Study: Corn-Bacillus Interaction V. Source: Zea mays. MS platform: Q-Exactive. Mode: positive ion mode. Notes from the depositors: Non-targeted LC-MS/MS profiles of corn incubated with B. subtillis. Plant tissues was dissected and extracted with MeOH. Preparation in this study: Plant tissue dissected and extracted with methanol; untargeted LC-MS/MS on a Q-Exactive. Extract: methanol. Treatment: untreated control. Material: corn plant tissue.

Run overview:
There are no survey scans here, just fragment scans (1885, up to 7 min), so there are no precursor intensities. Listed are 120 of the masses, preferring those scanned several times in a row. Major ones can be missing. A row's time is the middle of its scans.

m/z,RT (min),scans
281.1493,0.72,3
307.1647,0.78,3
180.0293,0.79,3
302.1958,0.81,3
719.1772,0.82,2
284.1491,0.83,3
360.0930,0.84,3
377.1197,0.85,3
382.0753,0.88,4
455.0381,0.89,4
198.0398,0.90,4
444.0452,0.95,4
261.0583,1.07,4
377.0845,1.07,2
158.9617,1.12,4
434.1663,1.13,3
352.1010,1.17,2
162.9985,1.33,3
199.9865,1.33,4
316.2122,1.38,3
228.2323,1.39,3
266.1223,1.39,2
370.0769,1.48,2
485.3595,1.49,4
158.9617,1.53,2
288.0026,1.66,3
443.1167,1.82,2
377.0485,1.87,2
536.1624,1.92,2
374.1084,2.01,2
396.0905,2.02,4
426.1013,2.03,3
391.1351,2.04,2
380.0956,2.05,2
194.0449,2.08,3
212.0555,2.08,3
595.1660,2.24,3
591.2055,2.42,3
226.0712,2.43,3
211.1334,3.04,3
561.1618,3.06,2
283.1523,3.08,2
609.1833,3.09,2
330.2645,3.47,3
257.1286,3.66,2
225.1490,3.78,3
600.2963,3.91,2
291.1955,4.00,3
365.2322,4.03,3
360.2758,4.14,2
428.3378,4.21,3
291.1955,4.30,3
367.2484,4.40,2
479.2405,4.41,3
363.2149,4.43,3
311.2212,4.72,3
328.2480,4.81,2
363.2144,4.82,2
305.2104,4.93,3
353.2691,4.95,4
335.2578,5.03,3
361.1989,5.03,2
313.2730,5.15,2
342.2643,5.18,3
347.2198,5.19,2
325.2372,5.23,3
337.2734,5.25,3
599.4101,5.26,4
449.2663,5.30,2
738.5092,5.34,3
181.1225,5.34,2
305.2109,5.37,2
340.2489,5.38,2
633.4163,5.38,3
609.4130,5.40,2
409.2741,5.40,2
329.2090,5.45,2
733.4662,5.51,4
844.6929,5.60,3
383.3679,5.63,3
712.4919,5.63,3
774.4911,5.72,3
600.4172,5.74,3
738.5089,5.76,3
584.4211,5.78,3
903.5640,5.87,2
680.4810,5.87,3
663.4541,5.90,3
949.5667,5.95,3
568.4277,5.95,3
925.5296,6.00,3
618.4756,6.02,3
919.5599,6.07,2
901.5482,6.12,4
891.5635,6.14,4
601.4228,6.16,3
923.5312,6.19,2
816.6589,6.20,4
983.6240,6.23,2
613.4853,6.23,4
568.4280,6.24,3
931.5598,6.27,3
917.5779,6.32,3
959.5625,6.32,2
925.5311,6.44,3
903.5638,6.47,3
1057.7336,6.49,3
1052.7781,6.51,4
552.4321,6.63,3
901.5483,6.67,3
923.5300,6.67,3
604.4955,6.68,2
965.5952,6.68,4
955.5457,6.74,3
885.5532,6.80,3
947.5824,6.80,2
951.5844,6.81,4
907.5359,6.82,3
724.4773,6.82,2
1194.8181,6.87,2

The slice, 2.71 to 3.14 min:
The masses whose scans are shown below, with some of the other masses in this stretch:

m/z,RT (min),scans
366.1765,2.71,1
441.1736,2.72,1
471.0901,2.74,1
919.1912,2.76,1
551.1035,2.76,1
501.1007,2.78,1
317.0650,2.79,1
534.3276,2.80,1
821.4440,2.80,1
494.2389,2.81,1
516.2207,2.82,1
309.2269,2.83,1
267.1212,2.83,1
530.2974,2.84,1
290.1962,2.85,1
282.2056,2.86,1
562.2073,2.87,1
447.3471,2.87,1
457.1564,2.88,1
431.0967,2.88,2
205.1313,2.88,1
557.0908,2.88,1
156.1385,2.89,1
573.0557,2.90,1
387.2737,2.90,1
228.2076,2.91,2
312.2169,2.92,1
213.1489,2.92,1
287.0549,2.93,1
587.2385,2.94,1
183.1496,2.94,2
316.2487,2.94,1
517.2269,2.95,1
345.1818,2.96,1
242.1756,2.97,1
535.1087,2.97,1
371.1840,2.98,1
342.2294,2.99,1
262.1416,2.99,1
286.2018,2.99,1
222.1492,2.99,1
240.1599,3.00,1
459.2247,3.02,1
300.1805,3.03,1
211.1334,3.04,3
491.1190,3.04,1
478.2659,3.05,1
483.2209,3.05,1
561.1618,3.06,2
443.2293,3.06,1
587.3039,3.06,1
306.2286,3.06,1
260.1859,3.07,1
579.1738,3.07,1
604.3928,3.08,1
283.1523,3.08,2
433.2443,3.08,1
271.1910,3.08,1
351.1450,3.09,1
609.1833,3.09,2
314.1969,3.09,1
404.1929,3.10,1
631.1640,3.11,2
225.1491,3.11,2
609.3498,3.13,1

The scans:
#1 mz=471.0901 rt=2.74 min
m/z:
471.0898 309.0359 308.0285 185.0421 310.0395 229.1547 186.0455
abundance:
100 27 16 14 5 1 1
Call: [M+Na]+ of C21H20O11; probably Kaempferol-3-O-glucoside, O=c1c(OC2OC(CO)C(O)C(O)C2O)c(-c2ccc(O)cc2)oc2cc(O)cc(O)c12 or a near isomer. Likely class: Flavonoids.
Peak formulas, by exact mass:
  471.0898 precursor
  309.0359 C15H10NaO6+
  308.0285 C15H9NaO6+•
  185.0421 C6H10NaO5+

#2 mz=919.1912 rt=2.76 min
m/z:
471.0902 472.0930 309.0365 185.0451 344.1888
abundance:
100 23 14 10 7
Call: Elutes with scan 1, and the two masses fit one molecule, C21H20O11, as [M+Na]+ there and [2M+Na]+ here. The ion is then C42H40NaO22+.
Peak formulas, by exact mass:
  471.0902 C21H20NaO11+
  309.0365 C15H10NaO6+
  185.0451 C8H9O5+

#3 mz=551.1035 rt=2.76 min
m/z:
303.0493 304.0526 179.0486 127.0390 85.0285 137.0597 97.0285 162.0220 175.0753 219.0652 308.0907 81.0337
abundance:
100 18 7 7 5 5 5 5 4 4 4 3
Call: C24H23O15+; most likely C24H22O15 as [M+H]+. No structure assigned. Likely class: Flavonoids.
Peak formulas, by exact mass:
  303.0493 C15H11O7+
  219.0652 C12H11O4+
  179.0486 C13H7O+
  175.0753 C11H11O2+
  137.0597 C8H9O2+
  127.0390 C6H7O3+
  97.0285 C5H5O2+
  85.0285 C4H5O2+

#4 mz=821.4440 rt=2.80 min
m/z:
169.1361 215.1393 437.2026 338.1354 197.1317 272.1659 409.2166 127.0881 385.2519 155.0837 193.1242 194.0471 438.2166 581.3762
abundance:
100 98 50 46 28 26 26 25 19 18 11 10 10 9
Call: C38H61N8O12+; most likely C38H60N8O12 as [M+H]+. No structure assigned. Likely class: Polypeptides.
Ranked candidates for C38H60N8O12 [M+H]+:
  CC(C)CC(NC(=O)C(NC(=O)C1CCCN1C(=O)C(CCC(=O)O)NC(=O)C1CCC(=O)N1)C(C)C)C(=O)NCC(=O)N1CCCC1C(=O)NC(C(=O)O)C(C)C (in silico) (0.17)
  other (0.83)
Peak formulas, by exact mass:
  272.1659 C17H22NO2+
  215.1393 C10H19N2O3+
  197.1317 C15H17+

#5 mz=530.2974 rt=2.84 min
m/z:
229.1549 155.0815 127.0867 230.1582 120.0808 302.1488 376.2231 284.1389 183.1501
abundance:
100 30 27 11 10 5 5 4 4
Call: C27H40N5O6+; most likely C27H39N5O6 as [M+H]+. No structure assigned. Likely class: Polypeptides.
Ranked candidates for C27H39N5O6 [M+H]+:
  CCC(C)C(NC(=O)C1CCCN1C(=O)C(Cc1ccccc1)NC(=O)C1CCCN1C(=O)CN)C(=O)O (0.49)
  CC(C)CC(NC(=O)C1CCCN1C(=O)C(Cc1ccccc1)NC(=O)C1CCCN1C(=O)CN)C(=O)O (0.21)
  other (0.30)
Peak formulas, by exact mass:
  376.2231 C20H30N3O4+
  302.1488 C16H20N3O3+
  229.1549 C11H21N2O3+
  155.0815 C7H11N2O2+
  127.0867 C6H11N2O+
  120.0808 C8H10N+

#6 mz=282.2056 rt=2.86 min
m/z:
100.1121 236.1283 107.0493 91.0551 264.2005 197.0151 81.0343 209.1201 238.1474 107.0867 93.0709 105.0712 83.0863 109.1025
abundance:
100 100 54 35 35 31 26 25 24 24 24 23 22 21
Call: Fragments with one fitting formula: 107.0493 C7H7O+, 100.1121 C6H14N+, 83.0863 C6H11+, 81.0343 C5H5O+.

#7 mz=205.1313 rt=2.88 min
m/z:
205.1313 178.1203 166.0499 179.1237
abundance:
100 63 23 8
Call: Composition C10H18N2NaO+; not identified further.
Peak formulas, by exact mass:
  205.1313 precursor
  178.1203 C9H17NNaO+ loss of HCN

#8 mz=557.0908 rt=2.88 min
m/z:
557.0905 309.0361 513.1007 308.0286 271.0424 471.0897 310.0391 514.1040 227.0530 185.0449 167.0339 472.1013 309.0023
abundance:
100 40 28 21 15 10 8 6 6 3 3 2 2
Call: Level 3: related to the [M+Na]+ ion of Quercetin 3-O-malonylglucoside, O=C(O)CC(=O)OCC1OC(Oc2c(-c3ccc(O)c(O)c3)oc3cc(O)cc(O)c3c2=O)C(O)C(O)C1O, with -O (-15.9949 Da). 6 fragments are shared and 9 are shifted. Likely C24H22O14, observed as [M+Na]+. Suggests one oxygen fewer (a deoxy form). The link is tentative.
Peak formulas, by exact mass:
  557.0905 precursor
  513.1007 C23H22NaO12+ loss of CO2
  471.0897 C21H20NaO11+ loss of C3H2O3
  309.0361 C15H10NaO6+
  308.0286 C15H9NaO6+•
  271.0424 C9H12NaO8+
  227.0530 C8H12NaO6+
  185.0449 C8H9O5+
  167.0339 C8H7O4+

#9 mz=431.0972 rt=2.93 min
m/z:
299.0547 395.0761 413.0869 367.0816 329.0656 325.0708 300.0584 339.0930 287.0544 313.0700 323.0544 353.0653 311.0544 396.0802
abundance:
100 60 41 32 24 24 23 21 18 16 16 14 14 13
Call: C21H19O10+; most likely C21H18O10 as [M+H]+. No structure assigned. Likely class: Flavonoids.
Ranked candidates for C21H18O10 [M+H]+:
  Derhamnosylmaysin, CC1OC(c2c(O)cc3oc(-c4ccc(O)c(O)c4)cc(=O)c3c2O)C(O)C(O)C1=O (0.12)
  other (0.88)
Peak formulas, by exact mass:
  413.0869 C21H17O9+ loss of H2O
  395.0761 C21H15O8+ loss of 2 H2O
  367.0816 C20H15O7+ loss of CH2O2 + H2O
  353.0653 C19H13O7+ loss of C2H6O3
  329.0656 C17H13O7+
  325.0708 C18H13O6+
  323.0544 C18H11O6+
  313.0700 C17H13O6+
  311.0544 C17H11O6+
  299.0547 C16H11O6+
  287.0544 C15H11O6+

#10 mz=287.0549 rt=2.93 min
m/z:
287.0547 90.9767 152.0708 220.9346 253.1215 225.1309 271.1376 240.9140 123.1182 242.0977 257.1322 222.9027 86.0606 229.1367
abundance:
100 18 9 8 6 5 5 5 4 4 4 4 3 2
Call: Composition C15H11O6+; not identified further. This scan alone may not settle the call.

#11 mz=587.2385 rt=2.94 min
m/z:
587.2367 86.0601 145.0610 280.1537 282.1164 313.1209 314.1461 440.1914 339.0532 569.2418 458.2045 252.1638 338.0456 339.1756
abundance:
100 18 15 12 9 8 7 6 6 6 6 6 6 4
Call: Fragments with one fitting formula: 145.0610 C5H9N2O3+, 86.0601 C4H8NO+.

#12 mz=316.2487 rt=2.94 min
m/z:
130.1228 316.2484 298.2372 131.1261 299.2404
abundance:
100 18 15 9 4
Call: Composition C17H34NO4+; not identified further.
Peak formulas, by exact mass:
  316.2484 precursor
  298.2372 C17H32NO3+ loss of H2O
  130.1228 C7H16NO+

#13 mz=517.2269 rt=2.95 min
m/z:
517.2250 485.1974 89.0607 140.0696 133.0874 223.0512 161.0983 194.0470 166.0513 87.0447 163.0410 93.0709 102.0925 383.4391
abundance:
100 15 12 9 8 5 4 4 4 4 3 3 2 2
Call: C22H38NaO12+; most likely C22H38O12 as [M+Na]+. No structure assigned. This scan alone may not settle the call.
Peak formulas, by exact mass:
  517.2250 precursor
  485.1974 C21H34NaO11+ loss of CH4O
  93.0709 C7H9+
  89.0607 C4H9O2+
  87.0447 C4H7O2+

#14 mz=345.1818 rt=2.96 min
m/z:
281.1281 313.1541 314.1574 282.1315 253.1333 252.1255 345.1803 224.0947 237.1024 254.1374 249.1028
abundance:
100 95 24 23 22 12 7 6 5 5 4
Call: C19H25N2O4+; most likely C19H24N2O4 as [M+H]+. No structure assigned.
Peak formulas, by exact mass:
  345.1803 precursor
  313.1541 C18H21N2O3+ loss of CH4O
  281.1281 C17H17N2O2+
  253.1333 C16H17N2O+ loss of C3H8O3
  252.1255 C16H16N2O+•

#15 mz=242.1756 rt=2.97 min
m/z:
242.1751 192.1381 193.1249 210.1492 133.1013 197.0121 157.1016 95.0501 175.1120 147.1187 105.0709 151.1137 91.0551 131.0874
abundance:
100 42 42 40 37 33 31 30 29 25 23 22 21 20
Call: Composition C13H24NO3+; not identified further. This ion alone may not settle the call.
Peak formulas, by exact mass:
  242.1751 precursor
  210.1492 C12H20NO2+ loss of CH4O
  192.1381 C12H18NO+
  175.1120 C12H15O+
  157.1016 C12H13+
  133.1013 C10H13+
  105.0709 C8H9+
  95.0501 C6H7O+
  91.0551 C7H7+

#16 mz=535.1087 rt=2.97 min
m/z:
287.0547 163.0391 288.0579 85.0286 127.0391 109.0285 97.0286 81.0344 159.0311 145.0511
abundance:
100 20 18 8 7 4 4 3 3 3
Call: [M+H]+ of C24H22O14; a weak lead is UNII-Y21Y84KXUM, O=C(O)CC(=O)OCC1OC(Oc2c(-c3ccc(O)cc3)oc3cc(O)cc(O)c3c2=O)C(O)C(O)C1O or something close to it. Likely class: Flavonoids.
Peak formulas, by exact mass:
  287.0547 C15H11O6+
  163.0391 C9H7O3+
  127.0391 C6H7O3+
  109.0285 C6H5O2+
  97.0286 C5H5O2+
  85.0286 C4H5O2+

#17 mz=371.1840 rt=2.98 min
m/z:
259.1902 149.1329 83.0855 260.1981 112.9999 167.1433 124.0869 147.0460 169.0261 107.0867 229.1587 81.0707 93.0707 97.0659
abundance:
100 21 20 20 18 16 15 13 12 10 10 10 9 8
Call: Fragments with one fitting formula: 167.1433 C11H19O+, 149.1329 C11H17+, 124.0869 C6H10N3+, 83.0855 C6H11+.

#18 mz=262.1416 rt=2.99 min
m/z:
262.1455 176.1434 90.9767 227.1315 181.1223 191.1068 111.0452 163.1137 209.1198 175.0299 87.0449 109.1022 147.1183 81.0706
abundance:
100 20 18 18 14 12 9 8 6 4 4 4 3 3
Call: Fragments with one fitting formula: 87.0449 C4H7O2+, 81.0706 C6H9+.

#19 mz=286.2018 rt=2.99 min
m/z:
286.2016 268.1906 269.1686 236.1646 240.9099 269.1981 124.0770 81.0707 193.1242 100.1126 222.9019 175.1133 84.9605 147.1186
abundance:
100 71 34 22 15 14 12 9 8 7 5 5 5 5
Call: Composition C15H28NO4+; not identified further.
Peak formulas, by exact mass:
  286.2016 precursor
  268.1906 C15H26NO3+ loss of H2O
  236.1646 C14H22NO2+
  100.1126 C6H14N+
  81.0707 C6H9+

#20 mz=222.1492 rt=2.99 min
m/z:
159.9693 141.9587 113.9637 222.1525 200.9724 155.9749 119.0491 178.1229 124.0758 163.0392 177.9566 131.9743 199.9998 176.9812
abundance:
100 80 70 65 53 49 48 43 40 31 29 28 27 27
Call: Fragments with one fitting formula: 124.0758 C7H10NO+.

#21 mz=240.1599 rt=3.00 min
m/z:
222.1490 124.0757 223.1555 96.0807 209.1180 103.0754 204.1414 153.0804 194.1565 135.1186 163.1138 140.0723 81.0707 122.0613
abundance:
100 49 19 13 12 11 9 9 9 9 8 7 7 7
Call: C13H22NO3+; most likely C13H21NO3 as [M+H]+. No structure assigned.
Peak formulas, by exact mass:
  222.1490 C13H20NO2+ loss of H2O
  209.1180 C12H17O3+ loss of CH5N
  124.0757 C7H10NO+
  103.0754 C5H11O2+
  96.0807 C6H10N+
  81.0707 C6H9+

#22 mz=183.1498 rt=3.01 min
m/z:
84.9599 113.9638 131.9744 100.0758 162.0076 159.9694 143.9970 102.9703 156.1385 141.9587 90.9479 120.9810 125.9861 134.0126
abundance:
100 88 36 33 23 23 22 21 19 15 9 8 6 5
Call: Composition C10H19N2O+; not identified further. This scan alone may not settle the call. Much of the strong signal is not assigned to this ion.

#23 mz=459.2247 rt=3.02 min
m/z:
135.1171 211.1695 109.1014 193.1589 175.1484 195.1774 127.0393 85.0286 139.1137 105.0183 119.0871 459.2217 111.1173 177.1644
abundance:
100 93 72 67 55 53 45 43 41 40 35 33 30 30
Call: C22H35O10+; most likely C22H34O10 as [M+H]+. No structure assigned.
Peak formulas, by exact mass:
  459.2217 precursor
  211.1695 C13H23O2+
  193.1589 C13H21O+
  177.1644 C13H21+
  175.1484 C13H19+
  135.1171 C10H15+
  127.0393 C6H7O3+
  111.1173 C8H15+
  109.1014 C8H13+
  105.0183 C3H5O4+
  85.0286 C4H5O2+

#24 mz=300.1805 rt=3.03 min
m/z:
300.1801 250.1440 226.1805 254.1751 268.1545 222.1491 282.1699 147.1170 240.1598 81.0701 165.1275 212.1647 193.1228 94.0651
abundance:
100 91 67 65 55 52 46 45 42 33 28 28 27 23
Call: Composition C15H26NO5+; not identified further.
Peak formulas, by exact mass:
  300.1801 precursor
  282.1699 C15H24NO4+ loss of H2O
  268.1545 C14H22NO4+ loss of CH4O
  254.1751 C14H24NO3+ loss of CH2O2
  250.1440 C14H20NO3+
  240.1598 C13H22NO3+ loss of C2H4O2
  226.1805 C13H24NO2+ loss of C2H2O3
  222.1491 C13H20NO2+ loss of C2H6O3
  212.1647 C12H22NO2+ loss of C3H4O3
  193.1228 C12H17O2+
  165.1275 C11H17O+
  147.1170 C11H15+
  94.0651 C6H8N+
  81.0701 C6H9+

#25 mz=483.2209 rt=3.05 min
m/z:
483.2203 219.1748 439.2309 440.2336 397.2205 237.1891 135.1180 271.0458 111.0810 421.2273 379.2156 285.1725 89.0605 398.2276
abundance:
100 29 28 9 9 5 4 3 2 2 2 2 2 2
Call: Tentative composition C22H36NaO10+.
Peak formulas, by exact mass:
  483.2203 precursor
  439.2309 C21H36NaO8+ loss of CO2
  397.2205 C19H34NaO7+ loss of C3H2O3
  271.0458 C11H11O8+
  219.1748 C15H23O+
  111.0810 C7H11O+
  89.0605 C4H9O2+

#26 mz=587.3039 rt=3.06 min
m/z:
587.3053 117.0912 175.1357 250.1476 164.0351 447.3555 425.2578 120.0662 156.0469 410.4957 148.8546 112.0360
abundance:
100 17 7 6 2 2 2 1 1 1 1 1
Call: Composition C27H48NaO12+; not identified further. This ion alone may not settle the call.

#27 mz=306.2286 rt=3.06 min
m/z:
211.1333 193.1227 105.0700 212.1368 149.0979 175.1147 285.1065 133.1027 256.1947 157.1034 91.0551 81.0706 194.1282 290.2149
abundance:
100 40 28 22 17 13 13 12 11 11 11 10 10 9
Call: Candidate ion formulas, none certain: C15H32NO5+ 0.67. If C15H32NO5+: assigned product ions: 211.1333 C12H19O3+, 193.1227 C12H17O2+, 105.0700 C8H9+, 91.0551 C7H7+, 81.0706 C6H9+.

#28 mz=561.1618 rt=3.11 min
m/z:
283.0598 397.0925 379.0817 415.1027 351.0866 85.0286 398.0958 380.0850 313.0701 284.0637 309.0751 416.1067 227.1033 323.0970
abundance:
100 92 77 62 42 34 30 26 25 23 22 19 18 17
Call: Neutral losses: C6H10O4 to 415.1027. Fragments with one fitting formula: 85.0286 C4H5O2+.

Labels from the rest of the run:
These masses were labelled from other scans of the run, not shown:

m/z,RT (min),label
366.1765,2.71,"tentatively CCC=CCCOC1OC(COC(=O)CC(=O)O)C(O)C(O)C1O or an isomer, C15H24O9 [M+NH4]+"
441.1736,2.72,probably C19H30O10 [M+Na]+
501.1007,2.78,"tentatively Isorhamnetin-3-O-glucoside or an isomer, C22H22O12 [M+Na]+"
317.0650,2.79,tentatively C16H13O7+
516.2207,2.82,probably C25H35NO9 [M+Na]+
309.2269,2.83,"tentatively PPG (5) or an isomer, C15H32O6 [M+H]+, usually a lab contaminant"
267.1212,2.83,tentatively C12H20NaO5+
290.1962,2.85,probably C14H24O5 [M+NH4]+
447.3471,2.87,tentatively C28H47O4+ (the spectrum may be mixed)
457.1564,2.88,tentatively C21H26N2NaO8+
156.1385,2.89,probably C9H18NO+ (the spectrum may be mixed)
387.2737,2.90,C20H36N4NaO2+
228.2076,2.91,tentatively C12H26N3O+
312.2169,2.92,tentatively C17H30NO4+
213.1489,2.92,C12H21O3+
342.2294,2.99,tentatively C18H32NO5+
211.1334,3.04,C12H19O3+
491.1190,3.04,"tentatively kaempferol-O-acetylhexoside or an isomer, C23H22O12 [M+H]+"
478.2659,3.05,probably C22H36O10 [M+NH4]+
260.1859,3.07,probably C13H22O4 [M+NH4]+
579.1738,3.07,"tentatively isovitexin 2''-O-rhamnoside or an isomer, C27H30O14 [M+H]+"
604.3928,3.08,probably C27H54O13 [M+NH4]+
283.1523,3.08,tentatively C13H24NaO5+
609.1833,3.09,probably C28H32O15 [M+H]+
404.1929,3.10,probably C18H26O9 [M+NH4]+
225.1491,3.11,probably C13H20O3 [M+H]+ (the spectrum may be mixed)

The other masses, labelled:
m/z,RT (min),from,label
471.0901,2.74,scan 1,"likely Kaempferol-3-O-glucoside or an isomer, C21H20O11 [M+Na]+"
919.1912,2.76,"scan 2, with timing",probably [2M+Na]+ of the molecule that gives 471.0901 (likely Kaempferol-3-O-glucoside or an isomer)
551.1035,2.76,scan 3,probably C24H22O15 [M+H]+
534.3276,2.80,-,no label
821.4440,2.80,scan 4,probably C38H60N8O12 [M+H]+
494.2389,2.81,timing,probably [M+H]+ of the molecule that gives 516.2207 (C25H35NO9)
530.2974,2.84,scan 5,probably C27H39N5O6 [M+H]+
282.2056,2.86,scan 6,no label
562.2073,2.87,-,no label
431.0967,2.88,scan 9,probably C21H18O10 [M+H]+
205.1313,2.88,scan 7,C10H18N2NaO+
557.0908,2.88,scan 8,probably C24H22O14 [M+Na]+
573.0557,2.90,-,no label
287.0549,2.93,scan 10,probably C15H11O6+
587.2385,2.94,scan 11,no label
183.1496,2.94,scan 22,probably C10H19N2O+ (the spectrum may be mixed)
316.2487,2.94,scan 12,C17H34NO4+
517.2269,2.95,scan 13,probably C22H38O12 [M+Na]+
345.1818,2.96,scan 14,probably C19H24N2O4 [M+H]+
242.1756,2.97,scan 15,probably C13H24NO3+
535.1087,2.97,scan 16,"tentatively UNII-Y21Y84KXUM or an isomer, C24H22O14 [M+H]+"
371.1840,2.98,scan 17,no label
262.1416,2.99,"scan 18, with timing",probably [M+Na]+ of the molecule that gives 240.1599 (C13H21NO3)
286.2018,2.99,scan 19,C15H28NO4+
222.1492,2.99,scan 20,no label
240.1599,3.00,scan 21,probably C13H21NO3 [M+H]+
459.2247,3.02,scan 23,probably C22H34O10 [M+H]+
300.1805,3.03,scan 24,C15H26NO5+
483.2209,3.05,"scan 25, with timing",probably [M+Na]+ of the molecule that gives 478.2659 (C22H36O10)
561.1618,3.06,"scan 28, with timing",probably [M+H-H2O]+ of the molecule that gives 579.1738 (tentatively isovitexin 2''-O-rhamnoside or an isomer)
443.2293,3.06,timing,probably [M+H-H2O]+ of the molecule that gives 478.2659 (C22H36O10)
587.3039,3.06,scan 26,probably C27H48NaO12+
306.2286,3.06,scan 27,no label
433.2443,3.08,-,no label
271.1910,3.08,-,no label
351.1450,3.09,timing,probably [M+H-2H2O]+ of the molecule that gives 404.1929 (C18H26O9)
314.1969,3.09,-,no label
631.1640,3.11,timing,probably [M+Na]+ of the molecule that gives 609.1833 (C28H32O15)
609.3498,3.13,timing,probably [M+Na]+ of the molecule that gives 604.3928 (C27H54O13)

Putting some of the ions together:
- At 2.74 min, 2 masses probably come from one molecule, likely Kaempferol-3-O-glucoside or an isomer (C21H20O11): 471.0901 [M+Na]+ and 919.1912 [2M+Na]+.
- At 2.82 min, 2 masses probably come from one molecule, C25H35NO9: 516.2207 [M+Na]+ and 494.2389 [M+H]+.
- At 3.00 min, 2 masses probably come from one molecule, C13H21NO3: 240.1599 [M+H]+ and 262.1416 [M+Na]+.
- At 3.05 min, 3 masses probably come from one molecule, C22H36O10: 478.2659 [M+NH4]+, 483.2209 [M+Na]+ and 443.2293 [M+H-H2O]+.
- At 3.07 min, 2 masses probably come from one molecule, tentatively isovitexin 2''-O-rhamnoside or an isomer (C27H30O14): 579.1738 [M+H]+ and 561.1618 [M+H-H2O]+.
- At 3.08 min, 2 masses probably come from one molecule, C27H54O13: 604.3928 [M+NH4]+ and 609.3498 [M+Na]+.
- At 3.09 min, 2 masses probably come from one molecule, C28H32O15: 609.1833 [M+H]+ and 631.1640 [M+Na]+.
- At 3.10 min, 2 masses probably come from one molecule, C18H26O9: 404.1929 [M+NH4]+ and 351.1450 [M+H-2H2O]+.